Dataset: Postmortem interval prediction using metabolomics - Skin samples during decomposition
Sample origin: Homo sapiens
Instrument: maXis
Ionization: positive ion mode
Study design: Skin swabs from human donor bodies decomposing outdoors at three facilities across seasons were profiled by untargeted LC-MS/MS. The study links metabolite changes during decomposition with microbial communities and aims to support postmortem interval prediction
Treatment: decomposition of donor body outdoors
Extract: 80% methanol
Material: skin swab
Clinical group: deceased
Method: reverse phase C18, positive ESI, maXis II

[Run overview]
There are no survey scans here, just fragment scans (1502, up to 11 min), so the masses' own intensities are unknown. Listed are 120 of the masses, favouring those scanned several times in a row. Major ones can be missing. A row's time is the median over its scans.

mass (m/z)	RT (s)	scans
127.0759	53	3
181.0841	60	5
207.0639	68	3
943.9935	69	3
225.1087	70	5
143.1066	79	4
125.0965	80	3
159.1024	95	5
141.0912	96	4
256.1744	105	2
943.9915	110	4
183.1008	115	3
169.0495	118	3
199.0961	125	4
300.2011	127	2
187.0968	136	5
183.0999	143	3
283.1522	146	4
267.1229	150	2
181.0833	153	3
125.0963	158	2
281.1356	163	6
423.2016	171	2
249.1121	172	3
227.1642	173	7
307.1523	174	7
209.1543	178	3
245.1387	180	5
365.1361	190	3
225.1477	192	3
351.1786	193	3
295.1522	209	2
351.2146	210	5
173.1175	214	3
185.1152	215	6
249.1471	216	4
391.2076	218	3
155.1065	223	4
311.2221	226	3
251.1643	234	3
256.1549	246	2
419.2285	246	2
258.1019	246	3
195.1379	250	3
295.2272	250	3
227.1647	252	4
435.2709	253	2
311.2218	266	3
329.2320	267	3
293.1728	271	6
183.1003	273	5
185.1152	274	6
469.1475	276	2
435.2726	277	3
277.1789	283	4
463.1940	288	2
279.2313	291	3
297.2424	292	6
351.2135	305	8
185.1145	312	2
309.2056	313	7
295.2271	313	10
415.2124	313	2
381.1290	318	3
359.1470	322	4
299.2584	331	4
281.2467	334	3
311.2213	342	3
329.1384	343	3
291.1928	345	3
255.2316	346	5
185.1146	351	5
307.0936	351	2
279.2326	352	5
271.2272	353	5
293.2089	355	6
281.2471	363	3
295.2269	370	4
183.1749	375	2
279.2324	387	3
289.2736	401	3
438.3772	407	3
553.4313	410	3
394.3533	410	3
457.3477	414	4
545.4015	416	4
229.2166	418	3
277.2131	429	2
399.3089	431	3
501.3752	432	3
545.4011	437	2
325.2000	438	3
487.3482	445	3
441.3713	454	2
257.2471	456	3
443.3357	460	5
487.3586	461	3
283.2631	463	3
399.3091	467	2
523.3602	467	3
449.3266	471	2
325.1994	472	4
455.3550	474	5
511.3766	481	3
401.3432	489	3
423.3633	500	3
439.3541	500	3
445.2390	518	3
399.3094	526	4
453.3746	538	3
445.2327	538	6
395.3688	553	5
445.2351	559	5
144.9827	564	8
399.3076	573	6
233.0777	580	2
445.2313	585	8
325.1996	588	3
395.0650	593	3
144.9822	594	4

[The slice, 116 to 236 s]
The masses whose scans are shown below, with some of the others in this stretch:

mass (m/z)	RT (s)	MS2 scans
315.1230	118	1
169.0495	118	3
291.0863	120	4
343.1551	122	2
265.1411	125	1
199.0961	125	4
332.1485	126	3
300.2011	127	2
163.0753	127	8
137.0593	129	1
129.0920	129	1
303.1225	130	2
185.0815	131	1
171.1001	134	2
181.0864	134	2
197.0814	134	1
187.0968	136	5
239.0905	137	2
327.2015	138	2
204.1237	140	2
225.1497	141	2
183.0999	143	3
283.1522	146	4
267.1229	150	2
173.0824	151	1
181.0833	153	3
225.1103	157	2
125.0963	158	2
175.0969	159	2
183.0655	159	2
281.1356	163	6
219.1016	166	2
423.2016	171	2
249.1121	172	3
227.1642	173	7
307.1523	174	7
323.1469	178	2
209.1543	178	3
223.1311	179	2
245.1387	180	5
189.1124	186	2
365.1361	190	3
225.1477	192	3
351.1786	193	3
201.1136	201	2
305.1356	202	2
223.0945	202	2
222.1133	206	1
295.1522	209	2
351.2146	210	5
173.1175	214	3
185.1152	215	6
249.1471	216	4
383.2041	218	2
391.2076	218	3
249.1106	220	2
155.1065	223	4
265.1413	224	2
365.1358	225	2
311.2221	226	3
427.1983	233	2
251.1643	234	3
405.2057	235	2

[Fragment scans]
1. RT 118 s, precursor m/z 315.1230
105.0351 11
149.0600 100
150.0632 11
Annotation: [M+H]+ of C18H18O5, probably Diethylene glycol dibenzoate, O=C(OCCOCCOC(=O)c1ccccc1)c1ccccc1. A better scan would help confirm this. Confidence 0.86.
Peak formulas, by exact mass:
- 149.0600 C9H9O2+
- 105.0351 C7H5O+ benzoyl
Candidates for C18H18O5 [M+H]+, with the chance of each:
- Diethylene glycol dibenzoate, O=C(OCCOCCOC(=O)c1ccccc1)c1ccccc1 (0.86)
- not listed (0.14)

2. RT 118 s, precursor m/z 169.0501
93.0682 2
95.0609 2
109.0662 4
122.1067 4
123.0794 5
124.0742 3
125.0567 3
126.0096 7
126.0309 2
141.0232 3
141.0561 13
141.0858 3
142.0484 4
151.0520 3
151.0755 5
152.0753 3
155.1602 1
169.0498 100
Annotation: Composition C8H9O4+; not identified further. A better scan would help confirm this.

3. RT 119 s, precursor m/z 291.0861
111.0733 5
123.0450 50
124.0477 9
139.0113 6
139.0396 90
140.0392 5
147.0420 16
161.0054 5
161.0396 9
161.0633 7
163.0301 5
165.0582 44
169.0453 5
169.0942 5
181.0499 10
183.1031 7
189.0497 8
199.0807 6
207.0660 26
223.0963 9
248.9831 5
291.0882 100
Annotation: Likely formula C15H14O6 ([M+H]+, ion C15H15O6+). A better scan would help confirm this. Confidence 0.81.
Peak formulas, by exact mass:
- 291.0882 C15H15O6+ (precursor)
- 207.0660 C11H11O4+ loss of C4H4O2
- 181.0499 C9H9O4+
- 139.0396 C7H7O3+
- 123.0450 C7H7O2+
Candidates for C15H14O6 [M+H]+, with the chance of each:
- epicatechin, Oc1cc(O)c2c(c1)OC(c1ccc(O)c(O)c1)C(O)C2 (0.29)
- 3`,4,4`,5,7-Pentahydroxyflavan, Oc1cc(O)c2c(c1)OC(c1ccc(O)c(O)c1)CC2O (0.08)
- not listed (0.63)

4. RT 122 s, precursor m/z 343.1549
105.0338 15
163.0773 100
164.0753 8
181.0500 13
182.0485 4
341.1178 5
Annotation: Composition C20H23O5+; not identified further. A better scan would help confirm this. Much of the strong signal is not assigned to this ion.

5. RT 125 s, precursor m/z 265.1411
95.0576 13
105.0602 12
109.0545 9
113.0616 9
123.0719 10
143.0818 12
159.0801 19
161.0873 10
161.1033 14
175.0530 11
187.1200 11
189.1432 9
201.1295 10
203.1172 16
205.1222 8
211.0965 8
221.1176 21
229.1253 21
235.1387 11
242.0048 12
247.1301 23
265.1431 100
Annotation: Composition C15H21O4+; not identified further. A better scan would help confirm this.

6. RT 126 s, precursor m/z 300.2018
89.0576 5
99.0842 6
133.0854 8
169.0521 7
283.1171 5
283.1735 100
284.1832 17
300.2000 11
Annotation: Best ion formula, uncertain: C12H30NO7+. This ion alone may not settle the call. Confidence 0.73.
Peak formulas, by exact mass:
- 300.2000 C12H30NO7+ (precursor)
- 283.1735 C12H27O7+ loss of NH3
- 133.0854 C6H13O3+

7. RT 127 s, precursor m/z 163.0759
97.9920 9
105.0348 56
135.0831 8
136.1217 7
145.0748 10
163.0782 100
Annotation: Formula candidates: C10H11O2+, score 0.44.

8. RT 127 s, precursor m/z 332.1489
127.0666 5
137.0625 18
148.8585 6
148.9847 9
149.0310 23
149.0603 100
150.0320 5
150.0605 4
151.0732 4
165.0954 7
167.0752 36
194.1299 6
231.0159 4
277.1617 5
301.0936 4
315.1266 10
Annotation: Best ion formula, uncertain: C18H22NO5+. A better scan would help confirm this. Confidence 0.78.
Peak formulas, by exact mass:
- 149.0603 C9H9O2+

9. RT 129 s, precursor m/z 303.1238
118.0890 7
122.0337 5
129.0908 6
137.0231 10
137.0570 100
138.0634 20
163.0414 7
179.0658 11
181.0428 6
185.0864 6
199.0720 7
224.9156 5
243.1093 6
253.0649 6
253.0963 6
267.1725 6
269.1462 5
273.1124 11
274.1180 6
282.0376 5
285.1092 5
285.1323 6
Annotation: Best ion formula, uncertain: C17H19O5+. A better scan would help confirm this. Much of the strong signal is not assigned to this ion.

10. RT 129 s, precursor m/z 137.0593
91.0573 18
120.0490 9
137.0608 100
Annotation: Composition C8H9O2+; not identified further. A better scan would help confirm this.

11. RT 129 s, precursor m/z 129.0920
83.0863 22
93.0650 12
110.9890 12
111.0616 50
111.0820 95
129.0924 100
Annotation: Likely formula C7H12O2 ([M+H]+, ion C7H13O2+). A better scan would help confirm this. Confidence 0.91.
Peak formulas, by exact mass:
- 129.0924 C7H13O2+ (precursor)
- 111.0820 C7H11O+ loss of H2O
- 83.0863 C6H11+ loss of CH2O2
Candidates for C7H12O2 [M+H]+, with the chance of each:
- 2-heptenoic acid, CCCCC=CC(=O)O (0.23)
- 5-propyloxolan-2-one, CCCC1CCC(=O)O1 (0.09)
- CC1CCC(=O)OC1C (0.05)
- 3-Methyl-2-hexenoic acid, CCCC(C)=CC(=O)O (0.03)
- not listed (0.60)

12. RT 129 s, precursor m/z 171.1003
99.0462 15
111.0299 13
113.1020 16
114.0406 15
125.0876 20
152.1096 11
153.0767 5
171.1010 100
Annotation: Composition C9H15O3+; not identified further. A better scan would help confirm this.

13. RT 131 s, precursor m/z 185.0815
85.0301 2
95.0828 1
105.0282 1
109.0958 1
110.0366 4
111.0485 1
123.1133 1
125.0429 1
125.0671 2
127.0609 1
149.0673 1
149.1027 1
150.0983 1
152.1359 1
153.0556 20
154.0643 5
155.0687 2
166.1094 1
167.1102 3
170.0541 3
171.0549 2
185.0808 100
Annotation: Likely formula C9H12O4 ([M+H]+, ion C9H13O4+). Confidence 0.85.
Peak formulas, by exact mass:
- 185.0808 C9H13O4+ (precursor)
- 153.0556 C8H9O3+ loss of CH4O
- 85.0301 C4H5O2+
Candidates for C9H12O4 [M+H]+, with the chance of each:
- 3,4,5-Trimethoxyphenol, COc1cc(O)cc(OC)c1OC (0.09)
- 2,4,5-trimethoxyphenol, COc1cc(OC)c(OC)cc1O (0.06)
- 2,4,6-Trimethoxyphenol, COc1cc(OC)c(O)c(OC)c1 (0.05)
- not listed (0.80)

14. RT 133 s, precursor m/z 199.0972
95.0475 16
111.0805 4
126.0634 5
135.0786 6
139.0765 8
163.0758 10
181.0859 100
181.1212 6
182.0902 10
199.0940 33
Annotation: Composition C10H15O4+; not identified further. A better scan would help confirm this. Confidence 0.95.
Peak formulas, by exact mass:
- 181.0859 C10H13O3+ loss of H2O
- 163.0758 C10H11O2+ loss of 2 H2O
- 139.0765 C8H11O2+ loss of C2H4O2
- 111.0805 C7H11O+ loss of C3H4O3
- 95.0475 C6H7O+

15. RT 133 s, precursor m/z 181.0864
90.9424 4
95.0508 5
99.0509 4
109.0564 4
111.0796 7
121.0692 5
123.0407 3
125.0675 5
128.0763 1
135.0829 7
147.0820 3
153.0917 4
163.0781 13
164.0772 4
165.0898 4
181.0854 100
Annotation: Best ion formula, uncertain: C10H13O3+.

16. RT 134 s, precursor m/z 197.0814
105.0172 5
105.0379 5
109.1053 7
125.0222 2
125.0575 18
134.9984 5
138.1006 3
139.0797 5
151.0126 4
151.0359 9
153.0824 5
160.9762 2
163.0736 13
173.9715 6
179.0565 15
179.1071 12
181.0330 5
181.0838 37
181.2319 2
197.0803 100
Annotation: Best ion formula, uncertain: C10H13O4+. A better scan would help confirm this.

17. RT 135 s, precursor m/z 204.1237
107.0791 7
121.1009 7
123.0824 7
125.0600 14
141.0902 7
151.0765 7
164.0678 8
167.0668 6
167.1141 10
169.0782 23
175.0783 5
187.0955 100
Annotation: Best ion formula, uncertain: C9H18NO4+. Confidence 0.68.
Peak formulas, by exact mass:
- 187.0955 C9H15O4+ loss of NH3
- 151.0765 C9H11O2+ loss of 2 H2O + NH3
- 141.0902 C8H13O2+ loss of CH5NO2
- 125.0600 C7H9O2+

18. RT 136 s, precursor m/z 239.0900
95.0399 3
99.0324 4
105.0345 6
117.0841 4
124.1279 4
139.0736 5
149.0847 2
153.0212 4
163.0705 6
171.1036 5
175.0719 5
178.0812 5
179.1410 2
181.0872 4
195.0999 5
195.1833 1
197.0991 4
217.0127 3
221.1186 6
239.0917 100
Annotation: Best ion formula, uncertain: C12H15O5+. A better scan would help confirm this.

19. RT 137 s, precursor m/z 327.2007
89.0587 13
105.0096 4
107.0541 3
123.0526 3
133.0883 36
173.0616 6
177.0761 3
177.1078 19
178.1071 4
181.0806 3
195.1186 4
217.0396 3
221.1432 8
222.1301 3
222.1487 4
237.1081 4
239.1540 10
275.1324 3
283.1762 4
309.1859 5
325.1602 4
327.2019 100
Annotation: Best ion formula, uncertain: C14H31O8+.

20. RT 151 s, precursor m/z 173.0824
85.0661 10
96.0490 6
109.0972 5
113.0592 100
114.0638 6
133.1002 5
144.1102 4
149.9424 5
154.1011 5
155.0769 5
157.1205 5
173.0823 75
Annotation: Best ion formula, uncertain: C8H13O4+. A better scan would help confirm this. Confidence 0.77.
Peak formulas, by exact mass:
- 173.0823 C8H13O4+ (precursor)
- 113.0592 C6H9O2+ loss of C2H4O2
- 85.0661 C5H9O+ loss of C3H4O3

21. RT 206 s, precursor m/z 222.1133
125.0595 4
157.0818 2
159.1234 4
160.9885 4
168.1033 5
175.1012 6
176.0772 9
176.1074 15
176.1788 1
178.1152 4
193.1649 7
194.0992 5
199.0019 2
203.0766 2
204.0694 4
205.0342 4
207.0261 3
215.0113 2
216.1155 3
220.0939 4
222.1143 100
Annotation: Best ion formula, uncertain: C12H16NO3+. A better scan would help confirm this.

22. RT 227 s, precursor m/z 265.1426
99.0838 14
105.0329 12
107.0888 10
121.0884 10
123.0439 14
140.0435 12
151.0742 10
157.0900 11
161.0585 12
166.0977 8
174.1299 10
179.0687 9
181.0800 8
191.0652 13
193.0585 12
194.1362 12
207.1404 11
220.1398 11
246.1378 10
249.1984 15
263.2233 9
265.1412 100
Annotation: Best ion formula, uncertain: C15H21O4+.

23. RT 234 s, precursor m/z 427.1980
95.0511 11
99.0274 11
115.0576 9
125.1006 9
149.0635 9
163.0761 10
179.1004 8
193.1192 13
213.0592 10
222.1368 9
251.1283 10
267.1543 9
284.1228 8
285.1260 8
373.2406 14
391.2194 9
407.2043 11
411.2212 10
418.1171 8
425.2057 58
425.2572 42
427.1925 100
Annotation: Precursor loses HCl to 391.2194.

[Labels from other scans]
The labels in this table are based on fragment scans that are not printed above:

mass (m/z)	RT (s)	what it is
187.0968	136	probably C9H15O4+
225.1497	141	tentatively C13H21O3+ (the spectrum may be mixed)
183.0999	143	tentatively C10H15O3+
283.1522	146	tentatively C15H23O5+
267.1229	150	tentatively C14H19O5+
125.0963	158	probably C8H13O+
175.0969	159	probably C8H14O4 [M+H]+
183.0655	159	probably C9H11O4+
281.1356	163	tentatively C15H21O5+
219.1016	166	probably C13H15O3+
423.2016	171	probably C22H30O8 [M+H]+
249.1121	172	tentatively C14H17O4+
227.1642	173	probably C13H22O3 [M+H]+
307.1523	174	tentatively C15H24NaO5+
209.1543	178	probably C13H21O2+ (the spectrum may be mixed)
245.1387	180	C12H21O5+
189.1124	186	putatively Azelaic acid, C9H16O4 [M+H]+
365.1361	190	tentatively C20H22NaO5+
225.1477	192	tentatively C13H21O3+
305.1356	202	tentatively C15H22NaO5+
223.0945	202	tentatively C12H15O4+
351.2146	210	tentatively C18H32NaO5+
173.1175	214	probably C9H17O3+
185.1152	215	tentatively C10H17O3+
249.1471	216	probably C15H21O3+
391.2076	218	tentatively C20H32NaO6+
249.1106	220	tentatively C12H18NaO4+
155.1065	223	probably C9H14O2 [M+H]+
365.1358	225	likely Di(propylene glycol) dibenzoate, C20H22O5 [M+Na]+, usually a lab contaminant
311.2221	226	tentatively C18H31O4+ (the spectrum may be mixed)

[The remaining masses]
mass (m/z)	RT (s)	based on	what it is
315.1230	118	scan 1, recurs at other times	likely Diethylene glycol dibenzoate, C18H18O5 [M+H]+, usually a lab contaminant (perhaps background, or a peak's tail)
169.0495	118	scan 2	probably C8H9O4+
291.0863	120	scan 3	probably C15H14O6 [M+H]+
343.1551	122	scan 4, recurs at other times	probably C20H23O5+ (the spectrum may be mixed) (perhaps background, or a peak's tail)
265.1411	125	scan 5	probably C15H21O4+
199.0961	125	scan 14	probably C10H15O4+
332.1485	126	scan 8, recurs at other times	tentatively C18H22NO5+ (perhaps background, or a peak's tail)
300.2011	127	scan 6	tentatively C12H30NO7+
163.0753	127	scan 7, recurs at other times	unknown (perhaps background, or a peak's tail)
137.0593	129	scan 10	probably C8H9O2+
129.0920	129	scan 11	probably C7H12O2 [M+H]+
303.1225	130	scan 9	tentatively C17H19O5+ (the spectrum may be mixed)
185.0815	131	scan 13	probably C9H12O4 [M+H]+
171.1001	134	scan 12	probably C9H15O3+
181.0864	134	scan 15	tentatively C10H13O3+
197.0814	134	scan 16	tentatively C10H13O4+
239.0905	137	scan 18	tentatively C12H15O5+
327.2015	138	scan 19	tentatively C14H31O8+
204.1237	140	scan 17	tentatively C9H18NO4+
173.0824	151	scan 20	tentatively C8H13O4+
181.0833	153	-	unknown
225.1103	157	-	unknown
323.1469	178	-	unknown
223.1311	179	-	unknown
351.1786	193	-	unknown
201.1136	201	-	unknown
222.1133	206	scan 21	tentatively C12H16NO3+
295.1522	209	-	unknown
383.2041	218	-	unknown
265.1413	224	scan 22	tentatively C15H21O4+
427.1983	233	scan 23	unknown
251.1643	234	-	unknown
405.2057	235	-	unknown